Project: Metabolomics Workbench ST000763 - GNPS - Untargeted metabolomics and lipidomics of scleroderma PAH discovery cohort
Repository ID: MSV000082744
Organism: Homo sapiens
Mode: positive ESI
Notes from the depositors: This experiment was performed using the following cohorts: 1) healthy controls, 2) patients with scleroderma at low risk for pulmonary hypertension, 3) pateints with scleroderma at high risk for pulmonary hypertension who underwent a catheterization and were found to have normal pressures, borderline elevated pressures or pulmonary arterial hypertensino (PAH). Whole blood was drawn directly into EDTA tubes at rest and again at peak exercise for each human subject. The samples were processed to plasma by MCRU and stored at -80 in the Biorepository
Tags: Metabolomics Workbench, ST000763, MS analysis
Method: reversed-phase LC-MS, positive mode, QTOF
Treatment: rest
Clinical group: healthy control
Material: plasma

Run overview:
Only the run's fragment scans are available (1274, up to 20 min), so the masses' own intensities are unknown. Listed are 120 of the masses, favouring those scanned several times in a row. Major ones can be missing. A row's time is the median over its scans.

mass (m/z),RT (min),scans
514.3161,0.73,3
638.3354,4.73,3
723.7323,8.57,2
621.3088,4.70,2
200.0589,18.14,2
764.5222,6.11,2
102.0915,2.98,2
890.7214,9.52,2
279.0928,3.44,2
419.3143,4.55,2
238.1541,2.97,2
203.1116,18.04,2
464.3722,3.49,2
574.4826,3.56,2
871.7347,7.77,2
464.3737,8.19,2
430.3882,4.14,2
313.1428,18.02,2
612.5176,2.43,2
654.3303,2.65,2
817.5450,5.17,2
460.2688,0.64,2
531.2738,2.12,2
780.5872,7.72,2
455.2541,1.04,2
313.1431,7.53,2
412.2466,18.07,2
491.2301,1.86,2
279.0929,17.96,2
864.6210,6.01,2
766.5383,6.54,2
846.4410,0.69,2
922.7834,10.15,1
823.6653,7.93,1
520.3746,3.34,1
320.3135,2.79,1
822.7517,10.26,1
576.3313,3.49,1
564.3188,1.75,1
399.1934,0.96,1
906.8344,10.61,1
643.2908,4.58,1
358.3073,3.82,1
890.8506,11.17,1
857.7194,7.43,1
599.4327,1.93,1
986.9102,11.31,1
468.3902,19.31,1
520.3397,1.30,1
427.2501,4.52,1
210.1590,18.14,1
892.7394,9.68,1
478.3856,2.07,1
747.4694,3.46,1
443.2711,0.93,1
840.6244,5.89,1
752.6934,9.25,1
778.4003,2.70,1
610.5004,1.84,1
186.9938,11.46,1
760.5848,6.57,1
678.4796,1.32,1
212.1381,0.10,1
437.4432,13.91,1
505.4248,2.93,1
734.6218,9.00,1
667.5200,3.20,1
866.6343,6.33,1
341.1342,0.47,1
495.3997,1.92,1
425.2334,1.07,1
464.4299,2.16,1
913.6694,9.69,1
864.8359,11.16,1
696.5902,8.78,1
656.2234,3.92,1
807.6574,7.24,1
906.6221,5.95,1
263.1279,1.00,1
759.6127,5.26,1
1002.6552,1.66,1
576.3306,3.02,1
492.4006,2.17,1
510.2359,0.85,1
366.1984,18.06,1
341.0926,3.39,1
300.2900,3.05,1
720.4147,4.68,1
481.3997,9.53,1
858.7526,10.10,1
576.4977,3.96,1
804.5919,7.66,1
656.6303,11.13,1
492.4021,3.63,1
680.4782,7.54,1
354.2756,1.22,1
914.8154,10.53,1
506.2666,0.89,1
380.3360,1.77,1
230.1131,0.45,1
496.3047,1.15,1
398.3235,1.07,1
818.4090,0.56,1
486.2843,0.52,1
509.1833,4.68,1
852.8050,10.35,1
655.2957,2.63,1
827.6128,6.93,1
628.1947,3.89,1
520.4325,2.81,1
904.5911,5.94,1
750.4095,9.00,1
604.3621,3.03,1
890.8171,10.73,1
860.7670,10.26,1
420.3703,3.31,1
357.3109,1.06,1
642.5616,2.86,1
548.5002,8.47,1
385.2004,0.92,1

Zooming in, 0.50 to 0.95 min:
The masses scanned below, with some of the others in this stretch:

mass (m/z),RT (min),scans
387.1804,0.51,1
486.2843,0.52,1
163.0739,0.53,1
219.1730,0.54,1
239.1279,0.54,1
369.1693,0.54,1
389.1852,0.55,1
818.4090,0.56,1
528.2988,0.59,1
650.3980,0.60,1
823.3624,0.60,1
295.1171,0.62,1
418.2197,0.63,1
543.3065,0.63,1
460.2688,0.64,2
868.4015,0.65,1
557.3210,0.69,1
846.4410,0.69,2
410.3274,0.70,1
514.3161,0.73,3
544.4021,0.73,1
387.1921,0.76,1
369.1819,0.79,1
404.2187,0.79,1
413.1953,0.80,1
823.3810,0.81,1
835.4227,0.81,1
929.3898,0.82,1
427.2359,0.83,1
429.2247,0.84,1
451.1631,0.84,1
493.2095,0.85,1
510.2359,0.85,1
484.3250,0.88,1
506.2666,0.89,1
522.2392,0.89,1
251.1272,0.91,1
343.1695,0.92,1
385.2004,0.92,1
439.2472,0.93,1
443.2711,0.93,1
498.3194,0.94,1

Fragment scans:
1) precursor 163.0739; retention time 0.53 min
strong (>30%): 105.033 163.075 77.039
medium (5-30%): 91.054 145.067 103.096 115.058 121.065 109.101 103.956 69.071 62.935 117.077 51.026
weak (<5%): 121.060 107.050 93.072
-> Ranked ion formulas (unconfirmed): C10H11O2+ 0.91. Under C10H11O2+: assigned ions: 121.065 C8H9O+, 105.033 C7H5O+, 91.054 C7H7+, 77.039 C6H5+. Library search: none.

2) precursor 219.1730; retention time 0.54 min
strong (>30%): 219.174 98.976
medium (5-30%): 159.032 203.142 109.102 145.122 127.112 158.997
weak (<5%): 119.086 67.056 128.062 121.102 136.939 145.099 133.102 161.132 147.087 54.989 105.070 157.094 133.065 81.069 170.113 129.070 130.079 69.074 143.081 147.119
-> Likely formula C15H22O ([M+H]+, ion C15H23O+).

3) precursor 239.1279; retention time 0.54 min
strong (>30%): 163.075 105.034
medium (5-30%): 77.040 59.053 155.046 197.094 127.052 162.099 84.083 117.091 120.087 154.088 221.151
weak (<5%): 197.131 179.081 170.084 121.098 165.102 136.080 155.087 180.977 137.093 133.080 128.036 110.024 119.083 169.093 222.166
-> Likely formula C13H18O4 ([M+H]+, ion C13H19O4+). This scan alone may not settle the call.
Peak formulas, by exact mass: m/z 105.034 C7H5O+ | m/z 117.091 C6H13O2+ | m/z 163.075 C10H11O2+ loss of C3H8O2

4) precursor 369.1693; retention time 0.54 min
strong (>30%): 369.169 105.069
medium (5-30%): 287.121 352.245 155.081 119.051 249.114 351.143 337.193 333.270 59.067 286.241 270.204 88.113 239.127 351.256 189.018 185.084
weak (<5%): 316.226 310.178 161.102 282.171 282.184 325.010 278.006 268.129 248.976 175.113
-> Best ion formula, uncertain: C22H25O5+.

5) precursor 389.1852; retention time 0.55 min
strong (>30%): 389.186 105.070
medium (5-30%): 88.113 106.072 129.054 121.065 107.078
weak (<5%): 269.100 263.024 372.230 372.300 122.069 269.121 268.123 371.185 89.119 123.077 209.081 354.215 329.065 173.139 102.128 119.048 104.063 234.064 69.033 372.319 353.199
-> By mass alone: 105.070 C8H9+, 102.128 C6H16N+, 88.113 C5H14N+. No formula scored well. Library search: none.

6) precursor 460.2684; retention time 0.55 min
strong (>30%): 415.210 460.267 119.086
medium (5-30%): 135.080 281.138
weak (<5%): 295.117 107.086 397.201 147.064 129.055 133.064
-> Best ion formula, uncertain: C26H38NO6+.
Peak formulas, by exact mass: m/z 107.086 C8H11+ | m/z 119.086 C9H11+ | m/z 135.080 C9H11O+ | m/z 281.138 C15H21O5+ | m/z 295.117 C15H19O6+ | m/z 415.210 C24H31O6+ loss of C2H7N | m/z 460.267 C26H38NO6+ precursor

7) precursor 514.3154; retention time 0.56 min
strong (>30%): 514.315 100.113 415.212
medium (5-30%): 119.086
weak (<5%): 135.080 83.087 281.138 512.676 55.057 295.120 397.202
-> By mass alone: 119.086 C9H11+, 100.113 C6H14N+, 83.087 C6H11+. Ranked ion formulas (unconfirmed): C30H44NO6+ 0.49. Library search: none.

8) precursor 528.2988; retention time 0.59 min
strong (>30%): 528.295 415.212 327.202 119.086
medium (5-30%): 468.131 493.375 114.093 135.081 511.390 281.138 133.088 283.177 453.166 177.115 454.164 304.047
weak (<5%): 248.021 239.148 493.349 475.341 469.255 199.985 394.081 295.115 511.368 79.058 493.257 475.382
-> By mass alone: 119.086 C9H11+, 114.093 C6H12NO+. No formula scored well. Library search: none.

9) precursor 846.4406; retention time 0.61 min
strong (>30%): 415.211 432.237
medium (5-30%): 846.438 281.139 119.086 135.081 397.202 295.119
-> By mass alone: 135.081 C9H11O+, 119.086 C9H11+. No formula scored well. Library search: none.

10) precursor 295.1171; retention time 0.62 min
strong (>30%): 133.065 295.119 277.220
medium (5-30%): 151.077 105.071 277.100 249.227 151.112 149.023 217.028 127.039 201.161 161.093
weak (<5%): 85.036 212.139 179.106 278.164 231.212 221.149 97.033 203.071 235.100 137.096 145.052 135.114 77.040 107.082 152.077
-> Ion formula C15H19O6+; adduct and structure open. This scan alone may not settle the call.
Peak formulas, by exact mass: m/z 105.071 C8H9+ | m/z 127.039 C6H7O3+ | m/z 133.065 C9H9O+ | m/z 149.023 C8H5O3+ | m/z 151.112 C10H15O+ | m/z 295.119 C15H19O6+ precursor

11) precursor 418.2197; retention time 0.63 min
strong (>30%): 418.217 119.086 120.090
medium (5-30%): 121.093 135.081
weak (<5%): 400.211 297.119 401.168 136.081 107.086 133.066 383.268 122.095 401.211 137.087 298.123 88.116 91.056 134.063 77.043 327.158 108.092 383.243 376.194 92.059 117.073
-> By mass alone: 135.081 C9H11O+, 119.086 C9H11+. No formula scored well. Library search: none.

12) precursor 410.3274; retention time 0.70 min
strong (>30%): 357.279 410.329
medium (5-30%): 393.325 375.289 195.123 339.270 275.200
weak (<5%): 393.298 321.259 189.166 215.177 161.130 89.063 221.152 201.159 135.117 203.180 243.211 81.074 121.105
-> [M+NH4]+ of C24H40O4. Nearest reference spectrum Deoxycholic acid, CC(CCC(=O)O)C1CCC2C3CCC4CC(O)CCC4(C)C3CC(O)C12C; the fit is partial, so an isomer is as likely. Ambiguous: ChenoDeoxyCholic acid (CC(CCC(=O)O)C1CCC2C3C(O)CC4CC(O)CCC4(C)C3CCC12C) fits too.
Peak formulas, by exact mass: m/z 135.117 C10H15+ | m/z 221.152 C14H21O2+ | m/z 321.259 C24H33+ | m/z 339.270 C24H35O+ | m/z 357.279 C24H37O2+ loss of 2 H2O + NH3 | m/z 375.289 C24H39O3+ loss of H2O + NH3 | m/z 410.329 C24H44NO4+ precursor

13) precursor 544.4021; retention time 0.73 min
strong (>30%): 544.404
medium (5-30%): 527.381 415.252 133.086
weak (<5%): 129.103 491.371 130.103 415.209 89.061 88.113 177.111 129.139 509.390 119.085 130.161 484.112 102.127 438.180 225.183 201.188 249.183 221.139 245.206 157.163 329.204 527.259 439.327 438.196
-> Best ion formula, uncertain: C26H58NO10+. The call may need more than this one scan.
Peak formulas, by exact mass: m/z 119.085 C9H11+ | m/z 133.086 C6H13O3+ | m/z 221.139 C10H21O5+ | m/z 415.252 C18H39O10+ | m/z 527.381 C26H55O10+ loss of NH3 | m/z 544.404 C26H58NO10+ precursor

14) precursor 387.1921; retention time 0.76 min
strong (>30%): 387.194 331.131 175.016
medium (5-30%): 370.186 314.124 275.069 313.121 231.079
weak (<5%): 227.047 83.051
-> Best ion formula, uncertain: C21H27N2O5+. This scan alone may not settle the call.
Peak formulas, by exact mass: m/z 275.069 C13H11N2O5+ | m/z 331.131 C17H19N2O5+ loss of C4H8 | m/z 387.194 C21H27N2O5+ precursor

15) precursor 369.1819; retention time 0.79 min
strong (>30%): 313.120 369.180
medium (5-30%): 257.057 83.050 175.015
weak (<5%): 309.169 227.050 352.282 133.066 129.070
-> Best ion formula, uncertain: C21H25N2O4+.
Peak formulas, by exact mass: m/z 83.050 C5H7O+ | m/z 257.057 C13H9N2O4+ | m/z 313.120 C17H17N2O4+ loss of C4H8 | m/z 369.180 C21H25N2O4+ precursor

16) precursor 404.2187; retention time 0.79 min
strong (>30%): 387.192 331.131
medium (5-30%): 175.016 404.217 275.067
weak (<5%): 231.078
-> Reads as metal adduct ion.

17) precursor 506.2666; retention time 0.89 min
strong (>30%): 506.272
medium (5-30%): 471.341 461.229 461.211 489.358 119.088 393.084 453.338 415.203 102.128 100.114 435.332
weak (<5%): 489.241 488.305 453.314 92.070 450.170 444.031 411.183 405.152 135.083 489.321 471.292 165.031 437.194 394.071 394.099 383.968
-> Neutral losses: NH3 to 489.241, C2H7N to 461.211, C3H9NO2 to 415.203. By mass alone: 102.128 C6H16N+, 92.070 C3H10NO2+. No formula scored well. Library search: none.

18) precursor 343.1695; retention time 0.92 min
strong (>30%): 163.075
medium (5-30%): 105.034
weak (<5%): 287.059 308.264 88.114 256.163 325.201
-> Ranked ion formulas (unconfirmed): C24H23O2+ 0.58. Under C24H23O2+: assigned ions: 163.075 C10H11O2+, 105.034 C7H5O+. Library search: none.

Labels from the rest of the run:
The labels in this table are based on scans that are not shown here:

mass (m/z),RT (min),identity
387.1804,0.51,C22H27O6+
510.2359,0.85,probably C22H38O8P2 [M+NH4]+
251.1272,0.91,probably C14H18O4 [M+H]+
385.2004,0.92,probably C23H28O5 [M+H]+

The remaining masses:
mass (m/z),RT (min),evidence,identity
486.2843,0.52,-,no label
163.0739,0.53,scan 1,no label
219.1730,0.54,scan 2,probably C15H22O [M+H]+
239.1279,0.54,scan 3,probably C13H18O4 [M+H]+
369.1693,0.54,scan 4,tentatively C22H25O5+
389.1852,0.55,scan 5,no label
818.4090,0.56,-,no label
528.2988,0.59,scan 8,no label
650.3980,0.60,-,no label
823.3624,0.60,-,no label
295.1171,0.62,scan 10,probably C15H19O6+
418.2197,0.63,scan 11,no label
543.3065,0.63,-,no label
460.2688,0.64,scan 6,tentatively C26H38NO6+
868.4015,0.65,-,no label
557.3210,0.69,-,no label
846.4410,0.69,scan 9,no label
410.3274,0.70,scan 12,"tentatively Deoxycholic acid or an isomer, C24H40O4 [M+NH4]+"
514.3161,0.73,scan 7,no label
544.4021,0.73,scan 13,tentatively C26H58NO10+
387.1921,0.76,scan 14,tentatively C21H27N2O5+
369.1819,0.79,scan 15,tentatively C21H25N2O4+
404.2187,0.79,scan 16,probably a metal adduct ion
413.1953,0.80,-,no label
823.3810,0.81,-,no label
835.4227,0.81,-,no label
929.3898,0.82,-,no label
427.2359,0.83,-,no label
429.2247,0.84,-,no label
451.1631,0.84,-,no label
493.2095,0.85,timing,probably [M+H]+ of the molecule that gives 510.2359 (C22H38O8P2)
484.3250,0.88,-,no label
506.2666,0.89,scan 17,no label
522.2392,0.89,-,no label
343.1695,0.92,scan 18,no label
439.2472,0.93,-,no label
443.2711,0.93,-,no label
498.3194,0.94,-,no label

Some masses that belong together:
- At 0.85 min, 2 masses probably come from one molecule, C22H38O8P2: 510.2359 [M+NH4]+ and 493.2095 [M+H]+.